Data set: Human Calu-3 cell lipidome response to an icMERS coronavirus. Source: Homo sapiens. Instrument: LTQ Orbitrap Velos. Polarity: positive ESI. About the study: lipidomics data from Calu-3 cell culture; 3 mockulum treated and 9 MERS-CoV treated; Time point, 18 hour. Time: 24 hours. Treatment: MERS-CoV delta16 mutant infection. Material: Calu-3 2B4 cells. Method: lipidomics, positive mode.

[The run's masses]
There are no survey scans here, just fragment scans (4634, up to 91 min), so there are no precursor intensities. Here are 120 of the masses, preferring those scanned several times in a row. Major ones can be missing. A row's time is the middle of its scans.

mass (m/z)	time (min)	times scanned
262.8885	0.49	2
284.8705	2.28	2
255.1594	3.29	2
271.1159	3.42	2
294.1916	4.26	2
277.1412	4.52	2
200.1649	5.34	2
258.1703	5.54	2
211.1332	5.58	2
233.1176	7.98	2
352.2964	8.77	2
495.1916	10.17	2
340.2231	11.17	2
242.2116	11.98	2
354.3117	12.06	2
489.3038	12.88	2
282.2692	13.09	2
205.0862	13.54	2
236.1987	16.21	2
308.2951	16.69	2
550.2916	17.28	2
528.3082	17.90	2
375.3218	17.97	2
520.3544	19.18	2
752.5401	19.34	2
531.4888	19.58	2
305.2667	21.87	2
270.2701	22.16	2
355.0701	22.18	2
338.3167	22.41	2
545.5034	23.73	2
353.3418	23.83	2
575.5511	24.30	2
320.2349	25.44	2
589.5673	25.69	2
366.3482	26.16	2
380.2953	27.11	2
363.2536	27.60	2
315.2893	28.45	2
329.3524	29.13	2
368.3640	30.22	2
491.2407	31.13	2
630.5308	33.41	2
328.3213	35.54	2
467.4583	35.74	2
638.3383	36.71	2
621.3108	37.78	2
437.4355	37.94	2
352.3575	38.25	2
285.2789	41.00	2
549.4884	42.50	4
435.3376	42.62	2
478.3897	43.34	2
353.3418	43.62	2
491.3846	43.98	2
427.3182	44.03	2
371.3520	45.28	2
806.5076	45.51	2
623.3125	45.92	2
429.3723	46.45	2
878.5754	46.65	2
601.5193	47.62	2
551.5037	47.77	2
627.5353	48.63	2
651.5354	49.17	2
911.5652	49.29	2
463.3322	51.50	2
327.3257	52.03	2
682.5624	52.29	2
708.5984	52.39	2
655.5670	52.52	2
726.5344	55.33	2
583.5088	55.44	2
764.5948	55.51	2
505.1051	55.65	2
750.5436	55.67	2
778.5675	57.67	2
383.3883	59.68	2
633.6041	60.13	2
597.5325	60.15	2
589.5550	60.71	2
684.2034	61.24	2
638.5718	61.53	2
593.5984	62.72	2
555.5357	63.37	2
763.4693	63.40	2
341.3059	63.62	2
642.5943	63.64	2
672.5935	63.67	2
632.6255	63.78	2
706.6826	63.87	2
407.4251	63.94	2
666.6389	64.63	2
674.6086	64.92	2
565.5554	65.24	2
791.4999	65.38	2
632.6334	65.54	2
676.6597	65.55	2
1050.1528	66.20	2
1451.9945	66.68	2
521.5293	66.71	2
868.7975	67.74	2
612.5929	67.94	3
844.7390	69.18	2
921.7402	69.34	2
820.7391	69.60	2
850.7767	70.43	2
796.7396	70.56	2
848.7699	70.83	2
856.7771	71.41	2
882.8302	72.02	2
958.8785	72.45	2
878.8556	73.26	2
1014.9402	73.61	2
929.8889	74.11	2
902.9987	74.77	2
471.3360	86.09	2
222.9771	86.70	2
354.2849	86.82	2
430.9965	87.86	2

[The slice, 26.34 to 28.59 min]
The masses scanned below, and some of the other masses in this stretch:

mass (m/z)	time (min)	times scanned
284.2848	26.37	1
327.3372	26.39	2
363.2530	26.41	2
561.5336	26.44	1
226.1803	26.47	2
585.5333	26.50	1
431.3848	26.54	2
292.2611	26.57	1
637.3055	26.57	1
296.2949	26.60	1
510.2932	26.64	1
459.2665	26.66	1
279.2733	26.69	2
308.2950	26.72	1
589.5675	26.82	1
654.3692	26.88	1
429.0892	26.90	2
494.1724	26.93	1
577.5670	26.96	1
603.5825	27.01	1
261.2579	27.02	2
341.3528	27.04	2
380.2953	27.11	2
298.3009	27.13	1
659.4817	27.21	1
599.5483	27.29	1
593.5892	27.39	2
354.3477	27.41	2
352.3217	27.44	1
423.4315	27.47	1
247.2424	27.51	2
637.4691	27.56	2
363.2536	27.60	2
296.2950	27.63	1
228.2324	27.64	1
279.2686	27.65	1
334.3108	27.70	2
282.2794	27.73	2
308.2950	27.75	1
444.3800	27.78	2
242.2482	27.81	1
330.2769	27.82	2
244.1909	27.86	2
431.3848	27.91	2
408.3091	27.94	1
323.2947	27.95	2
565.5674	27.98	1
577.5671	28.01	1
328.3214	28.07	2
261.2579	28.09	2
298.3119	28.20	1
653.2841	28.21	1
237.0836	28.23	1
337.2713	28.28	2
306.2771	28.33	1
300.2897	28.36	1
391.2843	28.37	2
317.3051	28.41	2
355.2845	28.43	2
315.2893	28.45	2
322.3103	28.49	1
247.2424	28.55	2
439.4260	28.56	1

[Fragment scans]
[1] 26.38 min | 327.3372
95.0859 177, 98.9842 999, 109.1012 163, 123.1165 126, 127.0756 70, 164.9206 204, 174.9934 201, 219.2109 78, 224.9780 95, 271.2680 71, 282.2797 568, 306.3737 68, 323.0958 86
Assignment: Ion formula probably C20H43N2O+. This ion alone may not settle the call.

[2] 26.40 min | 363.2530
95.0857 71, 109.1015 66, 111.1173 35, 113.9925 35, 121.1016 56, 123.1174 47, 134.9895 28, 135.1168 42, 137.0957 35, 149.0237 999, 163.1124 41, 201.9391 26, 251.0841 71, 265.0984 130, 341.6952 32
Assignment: [M+H]+ of C22H34O4; a weak lead is Diheptyl phthalate, CCCCCCCOC(=O)c1ccccc1C(=O)OCCCCCCC or something close to it.
Fragment ions:
95.0857 = C7H11+
109.1015 = C8H13+
121.1016 = C9H13+
123.1174 = C9H15+
135.1168 = C10H15+
149.0237 = C8H5O3+
163.1124 = C11H15O+

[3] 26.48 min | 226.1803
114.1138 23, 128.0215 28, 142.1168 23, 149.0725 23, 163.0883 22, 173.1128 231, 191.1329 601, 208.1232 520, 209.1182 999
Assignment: Composition C13H24NO2+; not identified further. This scan alone may not settle the call. Some main peaks are unassigned, so the spectrum may be mixed.

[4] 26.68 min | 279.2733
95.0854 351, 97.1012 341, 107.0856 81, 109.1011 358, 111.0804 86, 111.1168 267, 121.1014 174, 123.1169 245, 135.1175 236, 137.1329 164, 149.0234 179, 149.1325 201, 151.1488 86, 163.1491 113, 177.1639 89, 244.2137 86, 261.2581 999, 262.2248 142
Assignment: Formula: undetermined. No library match.

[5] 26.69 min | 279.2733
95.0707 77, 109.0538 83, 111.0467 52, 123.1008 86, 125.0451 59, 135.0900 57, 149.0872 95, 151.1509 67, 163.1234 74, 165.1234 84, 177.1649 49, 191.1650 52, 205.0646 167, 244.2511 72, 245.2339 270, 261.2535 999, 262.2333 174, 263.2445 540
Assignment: Formula: undetermined. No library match.

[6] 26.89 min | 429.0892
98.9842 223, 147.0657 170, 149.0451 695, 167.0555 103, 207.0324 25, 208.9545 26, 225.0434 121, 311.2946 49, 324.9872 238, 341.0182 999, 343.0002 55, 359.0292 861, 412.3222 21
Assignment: Likely siloxane background ion.

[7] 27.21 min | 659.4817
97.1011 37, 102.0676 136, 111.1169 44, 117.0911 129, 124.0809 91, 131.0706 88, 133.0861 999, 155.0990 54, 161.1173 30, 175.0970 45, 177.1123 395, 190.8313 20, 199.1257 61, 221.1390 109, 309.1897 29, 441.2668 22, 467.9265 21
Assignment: Fragments with one fitting formula: 133.0861 C6H13O3+, 131.0706 C6H11O3+, 117.0911 C6H13O2+. Formula: undetermined. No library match.

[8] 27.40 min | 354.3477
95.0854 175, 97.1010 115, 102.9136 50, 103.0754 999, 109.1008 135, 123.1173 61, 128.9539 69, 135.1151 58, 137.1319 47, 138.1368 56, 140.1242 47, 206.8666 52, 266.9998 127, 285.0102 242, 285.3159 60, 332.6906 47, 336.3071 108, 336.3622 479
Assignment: Fragments with one fitting formula: 123.1173 C9H15+, 109.1008 C8H13+, 103.0754 C5H11O2+, 97.1010 C7H13+, 95.0854 C7H11+. Formula: undetermined. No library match.

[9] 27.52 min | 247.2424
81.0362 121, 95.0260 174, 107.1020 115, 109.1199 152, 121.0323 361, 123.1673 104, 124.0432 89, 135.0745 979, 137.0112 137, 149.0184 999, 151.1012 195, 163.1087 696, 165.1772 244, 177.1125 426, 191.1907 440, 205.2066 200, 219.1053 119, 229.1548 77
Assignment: Composition C18H31+; not identified further. This scan alone may not settle the call. Some main peaks are unassigned, so the spectrum may be mixed.

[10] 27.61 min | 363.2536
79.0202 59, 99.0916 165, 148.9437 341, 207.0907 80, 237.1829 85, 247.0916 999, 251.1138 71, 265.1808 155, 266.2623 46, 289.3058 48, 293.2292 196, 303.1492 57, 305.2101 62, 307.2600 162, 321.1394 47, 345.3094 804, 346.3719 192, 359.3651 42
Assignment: Composition C22H35O4+; not identified further. This scan alone may not settle the call. Some main peaks are unassigned, so the spectrum may be mixed.

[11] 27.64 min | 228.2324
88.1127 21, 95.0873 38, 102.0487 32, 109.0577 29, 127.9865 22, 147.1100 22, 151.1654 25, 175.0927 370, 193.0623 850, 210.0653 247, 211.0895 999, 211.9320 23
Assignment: Ion formula probably C14H30NO+. This scan alone may not settle the call. Some main peaks are unassigned, so the spectrum may be mixed.

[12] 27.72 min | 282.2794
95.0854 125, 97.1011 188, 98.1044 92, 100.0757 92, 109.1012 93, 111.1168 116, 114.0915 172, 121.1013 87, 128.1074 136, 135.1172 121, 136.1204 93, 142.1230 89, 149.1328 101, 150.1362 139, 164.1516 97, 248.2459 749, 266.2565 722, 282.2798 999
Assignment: Composition C18H36NO+; not identified further.

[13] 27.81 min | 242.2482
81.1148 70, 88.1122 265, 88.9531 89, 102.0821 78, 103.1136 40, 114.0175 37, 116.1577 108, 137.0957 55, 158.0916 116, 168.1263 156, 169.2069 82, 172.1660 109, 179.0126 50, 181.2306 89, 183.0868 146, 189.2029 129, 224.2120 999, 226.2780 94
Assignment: Ion formula probably C15H32NO+.

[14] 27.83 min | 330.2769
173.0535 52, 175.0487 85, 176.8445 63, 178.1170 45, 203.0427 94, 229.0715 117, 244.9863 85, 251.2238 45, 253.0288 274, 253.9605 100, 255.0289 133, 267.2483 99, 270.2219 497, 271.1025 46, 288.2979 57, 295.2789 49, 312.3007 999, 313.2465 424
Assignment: Ion formula probably C20H37NNaO+. This ion alone may not settle the call.

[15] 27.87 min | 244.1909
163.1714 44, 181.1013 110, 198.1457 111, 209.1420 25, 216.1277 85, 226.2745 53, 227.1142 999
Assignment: Ion formula probably C13H26NO3+. This scan alone may not settle the call. Some main peaks are unassigned, so the spectrum may be mixed.

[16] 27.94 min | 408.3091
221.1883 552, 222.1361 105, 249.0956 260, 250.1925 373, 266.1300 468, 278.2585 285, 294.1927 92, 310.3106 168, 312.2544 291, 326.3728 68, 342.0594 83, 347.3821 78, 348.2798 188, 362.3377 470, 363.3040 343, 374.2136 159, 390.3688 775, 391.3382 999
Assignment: Ion formula probably C24H42NO4+. This scan alone may not settle the call. Some main peaks are unassigned, so the spectrum may be mixed.

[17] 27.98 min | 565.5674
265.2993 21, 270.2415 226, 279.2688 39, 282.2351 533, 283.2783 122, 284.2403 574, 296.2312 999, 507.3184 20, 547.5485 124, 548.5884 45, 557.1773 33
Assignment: Composition C36H73N2O2+; not identified further. This scan alone may not settle the call. Some main peaks are unassigned, so the spectrum may be mixed.

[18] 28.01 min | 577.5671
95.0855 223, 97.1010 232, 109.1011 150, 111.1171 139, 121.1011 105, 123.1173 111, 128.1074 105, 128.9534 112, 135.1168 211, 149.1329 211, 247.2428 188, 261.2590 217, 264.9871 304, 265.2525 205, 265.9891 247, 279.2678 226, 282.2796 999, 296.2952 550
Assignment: Fragments with one fitting formula: 149.1329 C11H17+, 135.1168 C10H15+, 128.1074 C7H14NO+, 123.1173 C9H15+, 121.1011 C9H13+, 111.1171 C8H15+, 109.1011 C8H13+, 97.1010 C7H13+, 95.0855 C7H11+. Formula: undetermined. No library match.

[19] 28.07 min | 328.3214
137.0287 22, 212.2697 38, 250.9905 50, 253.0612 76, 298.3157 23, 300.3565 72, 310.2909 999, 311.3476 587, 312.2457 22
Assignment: Composition C20H42NO2+; not identified further. Some main peaks are unassigned, so the spectrum may be mixed.

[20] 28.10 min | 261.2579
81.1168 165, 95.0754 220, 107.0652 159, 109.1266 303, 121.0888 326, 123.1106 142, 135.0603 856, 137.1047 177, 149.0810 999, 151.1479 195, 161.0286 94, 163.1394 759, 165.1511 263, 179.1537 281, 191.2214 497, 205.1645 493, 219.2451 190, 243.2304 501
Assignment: Composition C19H33+; not identified further. This scan alone may not settle the call. Some main peaks are unassigned, so the spectrum may be mixed.

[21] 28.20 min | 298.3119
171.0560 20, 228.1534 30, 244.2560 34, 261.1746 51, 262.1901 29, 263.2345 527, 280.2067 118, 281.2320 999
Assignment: Ion formula probably C19H40NO+. This scan alone may not settle the call. Some main peaks are unassigned, so the spectrum may be mixed.

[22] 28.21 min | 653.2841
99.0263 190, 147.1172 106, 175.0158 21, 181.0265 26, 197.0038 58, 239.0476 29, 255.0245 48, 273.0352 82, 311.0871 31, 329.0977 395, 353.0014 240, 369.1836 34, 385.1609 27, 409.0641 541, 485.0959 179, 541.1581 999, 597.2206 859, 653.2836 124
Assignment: Mass differences fit C4H8 to 597.2206. Fragments with one fitting formula: 147.1172 C11H15+. Ranked ion formulas (unconfirmed): C36H42N2NaO8+, score 0.12. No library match.

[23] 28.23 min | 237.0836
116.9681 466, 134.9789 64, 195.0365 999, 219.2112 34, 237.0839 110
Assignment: Likely inorganic or metal-containing ion.

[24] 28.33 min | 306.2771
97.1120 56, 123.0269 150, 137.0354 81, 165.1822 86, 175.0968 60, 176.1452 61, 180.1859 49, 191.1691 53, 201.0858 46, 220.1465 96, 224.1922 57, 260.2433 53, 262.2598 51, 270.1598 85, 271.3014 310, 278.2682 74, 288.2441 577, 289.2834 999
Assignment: Ion formula probably C18H37NNaO+. This ion alone may not settle the call.

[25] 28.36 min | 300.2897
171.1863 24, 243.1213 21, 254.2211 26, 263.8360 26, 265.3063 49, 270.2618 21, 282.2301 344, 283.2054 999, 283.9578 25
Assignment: Composition C18H38NO2+; not identified further. Some main peaks are unassigned, so the spectrum may be mixed.

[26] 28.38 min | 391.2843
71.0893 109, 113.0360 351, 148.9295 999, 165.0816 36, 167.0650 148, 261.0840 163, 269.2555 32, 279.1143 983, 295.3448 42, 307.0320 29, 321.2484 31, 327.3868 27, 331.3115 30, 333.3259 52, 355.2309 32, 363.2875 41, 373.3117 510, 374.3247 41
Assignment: Ion formula probably C24H39O4+. This scan alone may not settle the call. Some main peaks are unassigned, so the spectrum may be mixed.

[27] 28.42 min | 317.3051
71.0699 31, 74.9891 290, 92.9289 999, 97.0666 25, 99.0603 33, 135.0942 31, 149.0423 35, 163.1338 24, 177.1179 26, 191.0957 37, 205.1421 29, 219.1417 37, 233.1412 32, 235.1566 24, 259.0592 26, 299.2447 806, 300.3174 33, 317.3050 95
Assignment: Composition C19H41O3+; not identified further. This scan alone may not settle the call. Some main peaks are unassigned, so the spectrum may be mixed.

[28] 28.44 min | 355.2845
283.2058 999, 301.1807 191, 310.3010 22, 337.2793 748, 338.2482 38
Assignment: Composition C21H39O4+; not identified further. This scan alone may not settle the call. Some main peaks are unassigned, so the spectrum may be mixed.

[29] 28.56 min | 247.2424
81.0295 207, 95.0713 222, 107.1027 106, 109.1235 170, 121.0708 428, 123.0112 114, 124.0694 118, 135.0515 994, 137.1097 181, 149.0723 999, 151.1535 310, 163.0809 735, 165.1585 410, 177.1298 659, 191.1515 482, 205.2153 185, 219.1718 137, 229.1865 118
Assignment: Composition C18H31+; not identified further. This scan alone may not settle the call. Some main peaks are unassigned, so the spectrum may be mixed.

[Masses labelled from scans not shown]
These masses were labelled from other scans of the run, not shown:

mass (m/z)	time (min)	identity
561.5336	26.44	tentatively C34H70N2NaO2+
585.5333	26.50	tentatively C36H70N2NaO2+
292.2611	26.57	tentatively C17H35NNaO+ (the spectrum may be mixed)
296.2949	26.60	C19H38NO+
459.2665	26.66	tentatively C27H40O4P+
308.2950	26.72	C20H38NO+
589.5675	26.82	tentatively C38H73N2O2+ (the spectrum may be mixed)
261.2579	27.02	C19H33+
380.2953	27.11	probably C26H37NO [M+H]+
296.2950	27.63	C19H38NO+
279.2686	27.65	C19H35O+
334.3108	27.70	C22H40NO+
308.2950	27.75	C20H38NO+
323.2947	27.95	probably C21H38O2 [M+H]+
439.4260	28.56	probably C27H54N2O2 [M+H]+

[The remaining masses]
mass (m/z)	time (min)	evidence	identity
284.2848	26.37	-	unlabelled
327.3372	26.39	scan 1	tentatively C20H43N2O+
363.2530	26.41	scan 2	tentatively Diheptyl phthalate or an isomer, C22H34O4 [M+H]+, usually a lab contaminant
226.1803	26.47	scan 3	probably C13H24NO2+ (the spectrum may be mixed)
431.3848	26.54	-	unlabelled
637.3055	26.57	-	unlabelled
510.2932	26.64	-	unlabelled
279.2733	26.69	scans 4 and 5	unlabelled
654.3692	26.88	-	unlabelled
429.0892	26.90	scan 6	probably a siloxane background ion
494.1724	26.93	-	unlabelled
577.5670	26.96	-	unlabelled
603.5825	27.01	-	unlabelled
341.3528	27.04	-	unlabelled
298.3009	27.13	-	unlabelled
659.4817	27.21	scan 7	unlabelled
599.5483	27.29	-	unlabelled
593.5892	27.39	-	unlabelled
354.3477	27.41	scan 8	unlabelled
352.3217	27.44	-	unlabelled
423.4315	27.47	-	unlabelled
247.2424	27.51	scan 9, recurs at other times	probably C18H31+ (the spectrum may be mixed) (perhaps background, or a peak's tail)
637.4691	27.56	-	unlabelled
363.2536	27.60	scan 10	probably C22H35O4+ (the spectrum may be mixed)
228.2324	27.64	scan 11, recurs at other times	tentatively C14H30NO+ (the spectrum may be mixed) (perhaps background, or a peak's tail)
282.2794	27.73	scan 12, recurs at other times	probably C18H36NO+ (perhaps background, or a peak's tail)
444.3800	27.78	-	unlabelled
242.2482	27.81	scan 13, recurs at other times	tentatively C15H32NO+ (perhaps background, or a peak's tail)
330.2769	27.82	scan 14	tentatively C20H37NNaO+
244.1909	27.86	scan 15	tentatively C13H26NO3+ (the spectrum may be mixed)
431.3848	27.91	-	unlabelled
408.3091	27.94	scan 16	tentatively C24H42NO4+ (the spectrum may be mixed)
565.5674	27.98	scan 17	probably C36H73N2O2+ (the spectrum may be mixed)
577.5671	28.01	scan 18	unlabelled
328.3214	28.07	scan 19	probably C20H42NO2+ (the spectrum may be mixed)
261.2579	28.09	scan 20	probably C19H33+ (the spectrum may be mixed)
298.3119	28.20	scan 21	tentatively C19H40NO+ (the spectrum may be mixed)
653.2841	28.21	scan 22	unlabelled
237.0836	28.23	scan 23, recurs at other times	probably an inorganic or metal-containing ion (perhaps background, or a peak's tail)
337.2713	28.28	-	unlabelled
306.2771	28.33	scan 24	tentatively C18H37NNaO+
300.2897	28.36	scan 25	probably C18H38NO2+ (the spectrum may be mixed)
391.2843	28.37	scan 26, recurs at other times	tentatively C24H39O4+ (the spectrum may be mixed) (perhaps background, or a peak's tail)
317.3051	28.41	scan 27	probably C19H41O3+ (the spectrum may be mixed)
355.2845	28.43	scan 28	probably C21H39O4+ (the spectrum may be mixed)
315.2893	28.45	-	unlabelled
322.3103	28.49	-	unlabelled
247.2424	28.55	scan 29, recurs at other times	probably C18H31+ (the spectrum may be mixed) (perhaps background, or a peak's tail)